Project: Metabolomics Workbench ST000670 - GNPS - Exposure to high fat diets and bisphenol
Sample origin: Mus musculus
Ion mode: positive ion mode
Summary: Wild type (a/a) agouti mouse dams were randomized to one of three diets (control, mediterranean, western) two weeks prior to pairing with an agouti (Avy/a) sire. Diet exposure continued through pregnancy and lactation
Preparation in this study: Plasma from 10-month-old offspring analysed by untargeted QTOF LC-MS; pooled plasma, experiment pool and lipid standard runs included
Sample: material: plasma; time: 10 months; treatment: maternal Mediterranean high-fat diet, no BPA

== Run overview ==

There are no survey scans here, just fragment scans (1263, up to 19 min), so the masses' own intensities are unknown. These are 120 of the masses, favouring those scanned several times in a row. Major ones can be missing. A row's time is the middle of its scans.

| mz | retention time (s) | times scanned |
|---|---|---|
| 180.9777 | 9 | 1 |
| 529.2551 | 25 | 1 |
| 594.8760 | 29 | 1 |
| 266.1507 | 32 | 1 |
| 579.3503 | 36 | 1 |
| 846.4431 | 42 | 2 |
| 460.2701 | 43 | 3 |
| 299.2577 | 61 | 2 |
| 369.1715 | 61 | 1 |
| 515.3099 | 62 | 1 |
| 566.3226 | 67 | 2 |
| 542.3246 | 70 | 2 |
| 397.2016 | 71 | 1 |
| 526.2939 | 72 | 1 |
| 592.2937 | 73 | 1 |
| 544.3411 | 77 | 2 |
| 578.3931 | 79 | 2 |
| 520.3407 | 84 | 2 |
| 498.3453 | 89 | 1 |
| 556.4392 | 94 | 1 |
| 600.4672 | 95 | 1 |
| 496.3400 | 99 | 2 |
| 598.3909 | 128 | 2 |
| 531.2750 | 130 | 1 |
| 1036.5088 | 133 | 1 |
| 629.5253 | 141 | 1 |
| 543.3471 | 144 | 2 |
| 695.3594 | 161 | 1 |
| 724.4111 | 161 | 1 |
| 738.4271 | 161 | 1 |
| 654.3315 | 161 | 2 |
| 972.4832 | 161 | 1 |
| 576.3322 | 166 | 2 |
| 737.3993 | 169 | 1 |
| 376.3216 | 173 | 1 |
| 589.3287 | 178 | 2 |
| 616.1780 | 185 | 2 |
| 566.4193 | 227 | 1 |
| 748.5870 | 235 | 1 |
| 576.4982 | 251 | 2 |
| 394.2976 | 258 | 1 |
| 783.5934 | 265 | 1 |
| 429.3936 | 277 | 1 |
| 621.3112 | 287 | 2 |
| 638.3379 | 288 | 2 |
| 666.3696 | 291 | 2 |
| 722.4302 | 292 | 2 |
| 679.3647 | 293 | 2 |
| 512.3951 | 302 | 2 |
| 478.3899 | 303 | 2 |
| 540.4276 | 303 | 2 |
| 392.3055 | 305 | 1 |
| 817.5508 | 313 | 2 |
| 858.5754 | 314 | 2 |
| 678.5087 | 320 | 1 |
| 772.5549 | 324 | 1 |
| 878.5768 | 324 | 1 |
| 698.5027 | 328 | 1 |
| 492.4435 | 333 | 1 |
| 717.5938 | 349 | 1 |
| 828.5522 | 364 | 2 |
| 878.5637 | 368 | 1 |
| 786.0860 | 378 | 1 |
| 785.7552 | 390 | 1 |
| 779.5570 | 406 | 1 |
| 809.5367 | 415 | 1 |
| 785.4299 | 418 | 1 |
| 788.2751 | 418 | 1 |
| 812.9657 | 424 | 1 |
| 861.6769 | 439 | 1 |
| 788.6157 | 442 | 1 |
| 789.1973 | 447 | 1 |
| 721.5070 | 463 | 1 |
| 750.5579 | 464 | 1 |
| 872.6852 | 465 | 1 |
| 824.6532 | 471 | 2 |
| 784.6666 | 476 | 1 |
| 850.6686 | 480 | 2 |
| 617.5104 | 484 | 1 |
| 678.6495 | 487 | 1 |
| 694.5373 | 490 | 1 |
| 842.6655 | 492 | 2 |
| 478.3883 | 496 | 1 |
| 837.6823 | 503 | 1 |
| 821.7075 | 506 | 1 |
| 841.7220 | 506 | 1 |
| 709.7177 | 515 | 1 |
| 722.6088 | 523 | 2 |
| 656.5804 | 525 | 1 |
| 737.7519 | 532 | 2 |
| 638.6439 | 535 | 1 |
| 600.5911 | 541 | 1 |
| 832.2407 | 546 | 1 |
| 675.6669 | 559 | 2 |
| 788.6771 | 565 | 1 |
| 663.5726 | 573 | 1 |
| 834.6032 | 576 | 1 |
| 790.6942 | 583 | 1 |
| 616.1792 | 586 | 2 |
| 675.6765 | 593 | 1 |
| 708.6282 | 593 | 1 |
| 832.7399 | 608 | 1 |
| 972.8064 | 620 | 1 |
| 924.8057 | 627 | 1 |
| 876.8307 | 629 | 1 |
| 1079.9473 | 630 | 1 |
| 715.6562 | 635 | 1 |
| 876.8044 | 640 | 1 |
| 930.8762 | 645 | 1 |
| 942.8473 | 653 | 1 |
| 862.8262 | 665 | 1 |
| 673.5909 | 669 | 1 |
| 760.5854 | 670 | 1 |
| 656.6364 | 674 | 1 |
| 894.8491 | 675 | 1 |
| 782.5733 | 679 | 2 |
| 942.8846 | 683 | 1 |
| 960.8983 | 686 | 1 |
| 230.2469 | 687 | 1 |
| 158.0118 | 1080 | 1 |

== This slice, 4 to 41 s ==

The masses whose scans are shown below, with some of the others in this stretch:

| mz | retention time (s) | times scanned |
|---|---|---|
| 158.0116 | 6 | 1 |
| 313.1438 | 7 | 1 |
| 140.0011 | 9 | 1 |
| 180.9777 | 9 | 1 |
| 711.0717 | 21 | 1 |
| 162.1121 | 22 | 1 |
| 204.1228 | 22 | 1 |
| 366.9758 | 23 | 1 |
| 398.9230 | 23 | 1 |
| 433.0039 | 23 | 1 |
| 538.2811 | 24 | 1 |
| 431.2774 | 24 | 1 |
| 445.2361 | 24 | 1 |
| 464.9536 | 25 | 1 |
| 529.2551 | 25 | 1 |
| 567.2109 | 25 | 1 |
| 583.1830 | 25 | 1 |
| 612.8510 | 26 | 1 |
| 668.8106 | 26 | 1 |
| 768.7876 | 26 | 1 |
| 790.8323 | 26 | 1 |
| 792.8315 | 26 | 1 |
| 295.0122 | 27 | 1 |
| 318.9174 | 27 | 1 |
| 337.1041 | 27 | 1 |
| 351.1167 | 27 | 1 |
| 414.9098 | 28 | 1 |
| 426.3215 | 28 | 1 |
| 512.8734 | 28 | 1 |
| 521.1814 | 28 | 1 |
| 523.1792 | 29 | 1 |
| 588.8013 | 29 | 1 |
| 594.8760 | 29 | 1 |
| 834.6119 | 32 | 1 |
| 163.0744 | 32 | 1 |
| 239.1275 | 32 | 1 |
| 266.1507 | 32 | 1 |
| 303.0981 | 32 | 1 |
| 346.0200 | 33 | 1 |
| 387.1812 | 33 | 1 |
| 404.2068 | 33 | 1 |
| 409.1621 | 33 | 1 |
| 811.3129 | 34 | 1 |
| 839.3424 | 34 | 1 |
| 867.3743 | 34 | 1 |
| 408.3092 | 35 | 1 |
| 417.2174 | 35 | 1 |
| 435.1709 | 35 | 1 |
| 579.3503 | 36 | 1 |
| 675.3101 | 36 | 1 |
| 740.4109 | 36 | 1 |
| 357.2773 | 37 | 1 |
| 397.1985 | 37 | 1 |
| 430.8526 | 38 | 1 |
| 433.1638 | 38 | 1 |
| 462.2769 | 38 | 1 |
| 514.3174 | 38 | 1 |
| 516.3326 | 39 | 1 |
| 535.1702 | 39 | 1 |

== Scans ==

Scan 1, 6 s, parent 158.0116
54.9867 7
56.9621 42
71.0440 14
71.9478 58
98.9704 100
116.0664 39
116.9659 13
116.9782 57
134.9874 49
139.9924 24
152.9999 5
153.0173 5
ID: Reads as inorganic or metal-containing ion. (p = 0.80)

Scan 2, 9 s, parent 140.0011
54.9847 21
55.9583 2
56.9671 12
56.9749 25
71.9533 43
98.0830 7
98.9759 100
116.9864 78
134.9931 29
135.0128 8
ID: Reads as inorganic or metal-containing ion. (p = 0.80)

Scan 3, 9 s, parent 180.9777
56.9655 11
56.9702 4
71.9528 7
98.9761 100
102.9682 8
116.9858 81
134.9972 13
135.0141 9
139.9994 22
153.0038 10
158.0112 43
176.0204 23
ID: Reads as calcium adduct ion (CaC4H6O4Na+). (p = 0.73)

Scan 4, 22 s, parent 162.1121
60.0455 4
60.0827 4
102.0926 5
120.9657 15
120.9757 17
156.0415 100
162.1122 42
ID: Tentative composition C7H16NO3+. This scan alone may not settle the call. Much of the strong signal is not assigned to this ion.

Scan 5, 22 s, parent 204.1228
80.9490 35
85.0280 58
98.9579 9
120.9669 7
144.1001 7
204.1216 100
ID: Composition C9H18NO4+; not identified further.

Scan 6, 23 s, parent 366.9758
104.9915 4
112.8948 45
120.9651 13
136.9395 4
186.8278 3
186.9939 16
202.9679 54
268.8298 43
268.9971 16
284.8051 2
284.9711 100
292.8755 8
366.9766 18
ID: Reads as inorganic or metal-containing ion. (p = 0.80)

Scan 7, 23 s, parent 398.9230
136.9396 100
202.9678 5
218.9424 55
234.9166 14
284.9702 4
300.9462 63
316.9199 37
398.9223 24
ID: Reads as inorganic or metal-containing ion. (p = 0.80)

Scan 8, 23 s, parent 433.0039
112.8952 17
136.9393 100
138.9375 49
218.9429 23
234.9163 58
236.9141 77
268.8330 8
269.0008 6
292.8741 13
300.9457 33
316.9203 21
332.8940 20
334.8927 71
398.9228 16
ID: Reads as inorganic or metal-containing ion. (p = 0.80)

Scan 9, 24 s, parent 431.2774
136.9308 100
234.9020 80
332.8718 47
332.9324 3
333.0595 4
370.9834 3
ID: Composition C24H40NaO5+; not identified further. This scan alone may not settle the call. Much of the strong signal is not assigned to this ion.

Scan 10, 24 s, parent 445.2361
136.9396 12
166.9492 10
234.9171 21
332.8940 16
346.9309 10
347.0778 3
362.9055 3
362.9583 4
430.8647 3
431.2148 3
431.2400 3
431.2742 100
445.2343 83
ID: Tentative composition C24H38KO5+. This ion alone may not settle the call. Much of the strong signal is not assigned to this ion.

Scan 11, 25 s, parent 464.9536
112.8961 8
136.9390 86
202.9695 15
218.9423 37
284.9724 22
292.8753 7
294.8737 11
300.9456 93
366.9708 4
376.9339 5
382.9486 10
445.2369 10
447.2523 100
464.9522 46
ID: Reads as inorganic or metal-containing ion. (p = 0.80)

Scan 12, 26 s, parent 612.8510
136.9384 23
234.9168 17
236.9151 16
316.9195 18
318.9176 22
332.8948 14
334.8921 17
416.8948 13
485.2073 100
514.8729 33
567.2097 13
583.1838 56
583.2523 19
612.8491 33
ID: Reads as inorganic or metal-containing ion. This scan alone may not settle the call. (p = 0.78)

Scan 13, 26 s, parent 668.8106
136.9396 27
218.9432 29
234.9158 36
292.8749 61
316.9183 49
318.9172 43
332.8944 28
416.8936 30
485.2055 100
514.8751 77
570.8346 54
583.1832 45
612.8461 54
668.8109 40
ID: Reads as inorganic or metal-containing ion. This scan alone may not settle the call. (p = 0.76)

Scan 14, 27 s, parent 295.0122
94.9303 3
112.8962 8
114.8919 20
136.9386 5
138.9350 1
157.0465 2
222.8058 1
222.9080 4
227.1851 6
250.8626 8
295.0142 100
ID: Reads as inorganic or metal-containing ion. (p = 0.80)

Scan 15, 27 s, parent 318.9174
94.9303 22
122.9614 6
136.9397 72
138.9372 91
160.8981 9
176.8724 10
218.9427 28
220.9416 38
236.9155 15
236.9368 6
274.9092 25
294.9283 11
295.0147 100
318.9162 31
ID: Reads as inorganic or metal-containing ion. (p = 0.80)

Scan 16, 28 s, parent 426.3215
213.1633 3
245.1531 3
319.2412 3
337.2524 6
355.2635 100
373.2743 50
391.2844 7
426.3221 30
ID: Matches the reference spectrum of cholic acid. Formula C24H40O5, ion [M+NH4]+, structure CC(CCC(=O)O)C1CCC2C3C(O)CC4CC(O)CCC4(C)C3CC(O)C12C. Class: Steroids and steroid derivatives.
Fragment ions: m/z 213.1633 C16H21+; m/z 337.2524 C24H33O+; m/z 355.2635 C24H35O2+; m/z 373.2743 C24H37O3+; m/z 391.2844 C24H39O4+; m/z 426.3221 C24H44NO5+ (precursor)

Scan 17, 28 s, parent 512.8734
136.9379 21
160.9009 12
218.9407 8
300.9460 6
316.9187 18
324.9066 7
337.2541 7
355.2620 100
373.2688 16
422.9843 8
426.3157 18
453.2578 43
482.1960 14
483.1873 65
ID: Reads as inorganic or metal-containing ion. This scan alone may not settle the call. (p = 0.72)

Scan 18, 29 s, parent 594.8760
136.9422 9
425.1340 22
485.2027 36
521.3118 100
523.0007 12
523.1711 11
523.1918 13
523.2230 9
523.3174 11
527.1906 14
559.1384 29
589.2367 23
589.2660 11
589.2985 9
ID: Reads as inorganic or metal-containing ion. This scan alone may not settle the call. (p = 0.65)

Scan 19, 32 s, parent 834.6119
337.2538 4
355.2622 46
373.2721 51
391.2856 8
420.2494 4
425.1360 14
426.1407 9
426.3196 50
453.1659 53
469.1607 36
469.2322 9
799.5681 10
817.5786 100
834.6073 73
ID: Elutes with scan 16, and together they fit one molecule, C24H40O5, as [M+NH4]+ there and [2M+NH4]+ here. [2M+NH4]+ of C24H40O5; probably cholic acid, CC(CCC(=O)O)C1CCC2C3C(O)CC4CC(O)CCC4(C)C3CC(O)C12C or a near isomer. This ion alone may not settle the call. (p = 0.72).
Fragment ions: m/z 337.2538 C24H33O+; m/z 355.2622 C24H35O2+; m/z 373.2721 C24H37O3+; m/z 391.2856 C24H39O4+; m/z 426.1407 C19H24NO10+; m/z 426.3196 C24H44NO5+; m/z 799.5681 C48H79O9+; m/z 817.5786 C48H81O10+; m/z 834.6073 C48H84NO10+ (precursor)

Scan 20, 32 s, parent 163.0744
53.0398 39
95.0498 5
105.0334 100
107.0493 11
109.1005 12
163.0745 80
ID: Tentative composition C10H11O2+. (p = 0.52).
Fragment ions: m/z 53.0398 C4H5+; m/z 95.0498 C6H7O+; m/z 105.0334 C7H5O+; m/z 107.0493 C7H7O+; m/z 163.0745 C10H11O2+ (precursor)

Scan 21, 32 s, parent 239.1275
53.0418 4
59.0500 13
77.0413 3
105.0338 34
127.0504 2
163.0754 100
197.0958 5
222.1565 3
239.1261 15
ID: Likely formula C13H18O4 ([M+H]+, ion C13H19O4+). (p = 0.98). Class: Benzene and substituted derivatives.
Fragment ions: m/z 59.0500 C3H7O+; m/z 105.0338 C7H5O+; m/z 163.0754 C10H11O2+; m/z 239.1261 C13H19O4+ (precursor)
Possible structures for C13H18O4 [M+H]+ (probability): 1-(2-hydroxypropoxy)propan-2-yl benzoate, CC(O)COCC(C)OC(=O)c1ccccc1 (0.18); 1-(1-hydroxypropan-2-yloxy)propan-2-yl benzoate, CC(CO)OCC(C)OC(=O)c1ccccc1 (0.05); 2-(2-hydroxypropoxy)propyl benzoate, CC(O)COC(C)COC(=O)c1ccccc1 (0.03); 3-(3-hydroxypropoxy)propyl benzoate, O=C(OCCCOCCCO)c1ccccc1 (0.03); not listed (0.71)

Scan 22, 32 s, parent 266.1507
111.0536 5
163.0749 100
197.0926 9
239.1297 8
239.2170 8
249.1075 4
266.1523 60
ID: Tentative formulas, best first: C13H20N3O3+ 0.24.

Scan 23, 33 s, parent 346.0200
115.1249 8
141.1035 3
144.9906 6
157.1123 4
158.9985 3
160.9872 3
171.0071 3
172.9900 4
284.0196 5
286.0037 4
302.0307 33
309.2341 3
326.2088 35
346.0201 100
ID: Losses from the precursor: CO2 to 302.0307. Low-mass fragments fit 141.1035 C7H13N2O+.

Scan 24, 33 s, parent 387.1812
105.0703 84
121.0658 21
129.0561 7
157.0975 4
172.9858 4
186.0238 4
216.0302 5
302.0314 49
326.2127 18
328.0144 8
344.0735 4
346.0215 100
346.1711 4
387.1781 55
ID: Tentative composition C22H27O6+. This scan alone may not settle the call. Much of the strong signal is not assigned to this ion.

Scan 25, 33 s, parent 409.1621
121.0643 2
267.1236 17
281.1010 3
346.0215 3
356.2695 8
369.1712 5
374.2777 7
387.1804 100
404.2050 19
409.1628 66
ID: Tentative composition C22H26NaO6+. This ion alone may not settle the call. Much of the strong signal is not assigned to this ion.

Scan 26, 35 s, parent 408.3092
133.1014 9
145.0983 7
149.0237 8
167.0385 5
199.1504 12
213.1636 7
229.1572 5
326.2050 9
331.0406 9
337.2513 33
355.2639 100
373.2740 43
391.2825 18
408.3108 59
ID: [M+NH4]+ of C24H38O4; probably 12-Ketolithocholic acid, CC(CCC(=O)O)C1CCC2C3CCC4CC(O)CCC4(C)C3CC(=O)C12C or a near isomer. (p = 0.84). Class: Steroids and steroid derivatives.
Fragment ions: m/z 133.1014 C10H13+; m/z 149.0237 C8H5O3+; m/z 213.1636 C16H21+; m/z 337.2513 C24H33O+; m/z 355.2639 C24H35O2+; m/z 373.2740 C24H37O3+; m/z 391.2825 C24H39O4+; m/z 408.3108 C24H42NO4+ (precursor)
Possible structures for C24H38O4 [M+NH4]+ (probability): 12-Ketolithocholic acid, CC(CCC(=O)O)C1CCC2C3CCC4CC(O)CCC4(C)C3CC(=O)C12C (0.41); 3a,7k-chenodeoxy-cholic-acid, CC(CCC(=O)O)C1CCC2C3C(=O)CC4CC(O)CCC4(C)C3CCC12C (0.12); 7beta-Hydroxy-12-oxo-5beta-cholan-24-oic Acid, CC(CCC(=O)O)C1CCC2C3C(O)CC4CCCCC4(C)C3CC(=O)C12C (0.11); 3beta-Hydroxy-11-oxo-5beta-cholan-24-oic Acid, CC(CCC(=O)O)C1CCC2C3CCC4CC(O)CCC4(C)C3C(=O)CC12C (0.07); CC(CC(O)C(=O)O)C1CCC2C3CCC4CCCCC4(C)C3CC(=O)C12C (0.05); not listed (0.24)

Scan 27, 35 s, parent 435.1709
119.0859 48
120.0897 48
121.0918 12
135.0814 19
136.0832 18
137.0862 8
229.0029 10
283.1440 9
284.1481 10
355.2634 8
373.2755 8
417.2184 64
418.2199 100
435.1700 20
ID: Low-mass fragments fit 135.0814 C9H11O+, 119.0859 C9H11+.

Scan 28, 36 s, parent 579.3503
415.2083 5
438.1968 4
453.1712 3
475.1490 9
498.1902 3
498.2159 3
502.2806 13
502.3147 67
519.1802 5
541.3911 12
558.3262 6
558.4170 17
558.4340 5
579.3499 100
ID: Tentative composition C27H56KO10+. This ion alone may not settle the call.

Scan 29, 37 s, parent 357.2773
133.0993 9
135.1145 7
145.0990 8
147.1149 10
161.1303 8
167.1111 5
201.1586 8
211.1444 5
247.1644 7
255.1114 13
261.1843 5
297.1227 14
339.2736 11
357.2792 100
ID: Tentative composition C24H37O2+.

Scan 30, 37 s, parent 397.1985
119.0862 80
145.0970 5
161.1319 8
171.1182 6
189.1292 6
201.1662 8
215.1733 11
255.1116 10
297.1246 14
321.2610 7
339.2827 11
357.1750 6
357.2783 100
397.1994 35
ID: Composition C24H29O5+; not identified further. This scan alone may not settle the call.

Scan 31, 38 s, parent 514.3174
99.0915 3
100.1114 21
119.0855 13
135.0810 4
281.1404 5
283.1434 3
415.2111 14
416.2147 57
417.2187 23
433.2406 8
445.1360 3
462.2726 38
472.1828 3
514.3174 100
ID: Low-mass fragments fit 119.0855 C9H11+, 100.1114 C6H14N+.

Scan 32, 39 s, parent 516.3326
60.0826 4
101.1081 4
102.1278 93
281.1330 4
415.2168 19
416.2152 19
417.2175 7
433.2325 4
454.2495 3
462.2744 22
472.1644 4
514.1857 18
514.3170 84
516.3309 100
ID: Tentative formulas, best first: C30H46NO6+ 0.36. Low-mass fragments fit 102.1278 C6H16N+.

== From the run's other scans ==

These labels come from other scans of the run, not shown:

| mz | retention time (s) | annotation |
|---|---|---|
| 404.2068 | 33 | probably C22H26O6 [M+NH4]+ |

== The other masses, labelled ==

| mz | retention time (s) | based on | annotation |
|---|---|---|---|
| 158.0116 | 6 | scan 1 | probably an inorganic or metal-containing ion |
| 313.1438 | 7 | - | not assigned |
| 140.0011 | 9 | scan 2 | probably an inorganic or metal-containing ion |
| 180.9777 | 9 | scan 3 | probably a calcium adduct ion |
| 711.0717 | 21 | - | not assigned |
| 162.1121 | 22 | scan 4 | tentatively C7H16NO3+ (the spectrum may be mixed) |
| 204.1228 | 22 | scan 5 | probably C9H18NO4+ |
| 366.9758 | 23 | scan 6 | probably an inorganic or metal-containing ion |
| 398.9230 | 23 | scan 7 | probably an inorganic or metal-containing ion |
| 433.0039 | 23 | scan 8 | probably an inorganic or metal-containing ion |
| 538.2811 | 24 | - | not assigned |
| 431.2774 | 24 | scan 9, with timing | probably [M+Na]+ of the molecule that gives 426.3215 (putatively cholic acid) |
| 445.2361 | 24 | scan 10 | tentatively C24H38KO5+ (the spectrum may be mixed) |
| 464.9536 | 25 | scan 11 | probably an inorganic or metal-containing ion |
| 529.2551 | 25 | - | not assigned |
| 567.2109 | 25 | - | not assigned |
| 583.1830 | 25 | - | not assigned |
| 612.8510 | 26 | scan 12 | probably an inorganic or metal-containing ion |
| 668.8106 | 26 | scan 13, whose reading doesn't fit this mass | not assigned |
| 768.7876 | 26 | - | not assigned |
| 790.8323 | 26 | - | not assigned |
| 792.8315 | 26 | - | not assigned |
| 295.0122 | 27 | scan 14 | probably an inorganic or metal-containing ion |
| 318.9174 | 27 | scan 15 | probably an inorganic or metal-containing ion |
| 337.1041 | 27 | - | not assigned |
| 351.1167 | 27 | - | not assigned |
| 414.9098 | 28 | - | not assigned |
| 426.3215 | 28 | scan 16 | putatively cholic acid, C24H40O5 [M+NH4]+ |
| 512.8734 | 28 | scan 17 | probably an inorganic or metal-containing ion |
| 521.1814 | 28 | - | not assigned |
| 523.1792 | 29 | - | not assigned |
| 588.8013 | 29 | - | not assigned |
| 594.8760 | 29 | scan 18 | probably an inorganic or metal-containing ion |
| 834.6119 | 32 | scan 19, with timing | probably [2M+NH4]+ of the molecule that gives 426.3215 (putatively cholic acid) |
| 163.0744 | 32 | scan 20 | tentatively C10H11O2+ |
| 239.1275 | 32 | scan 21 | probably C13H18O4 [M+H]+ |
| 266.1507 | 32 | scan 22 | not assigned |
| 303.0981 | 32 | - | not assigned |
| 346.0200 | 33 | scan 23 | not assigned |
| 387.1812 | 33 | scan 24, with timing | probably [M+H]+ of the molecule that gives 404.2068 (C22H26O6) |
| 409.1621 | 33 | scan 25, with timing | probably [M+Na]+ of the molecule that gives 404.2068 (C22H26O6) |
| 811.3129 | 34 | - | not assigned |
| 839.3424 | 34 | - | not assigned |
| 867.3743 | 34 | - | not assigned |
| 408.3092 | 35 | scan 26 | likely 12-Ketolithocholic acid or an isomer, C24H38O4 [M+NH4]+ |
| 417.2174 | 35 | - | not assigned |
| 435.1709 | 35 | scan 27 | not assigned |
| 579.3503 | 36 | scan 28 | tentatively C27H56KO10+ |
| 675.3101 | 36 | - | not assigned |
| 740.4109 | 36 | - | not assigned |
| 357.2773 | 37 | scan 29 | tentatively C24H37O2+ |
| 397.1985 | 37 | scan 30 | probably C24H29O5+ |
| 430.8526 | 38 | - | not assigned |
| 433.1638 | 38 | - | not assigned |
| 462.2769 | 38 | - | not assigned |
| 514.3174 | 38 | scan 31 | not assigned |
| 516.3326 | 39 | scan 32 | not assigned |
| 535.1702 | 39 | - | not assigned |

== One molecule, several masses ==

- At 28 s, 3 masses probably come from one molecule, putatively cholic acid (C24H40O5): 426.3215 [M+NH4]+, 431.2774 [M+Na]+ and 834.6119 [2M+NH4]+.
- At 33 s, 3 masses probably come from one molecule, C22H26O6: 404.2068 [M+NH4]+, 387.1812 [M+H]+ and 409.1621 [M+Na]+.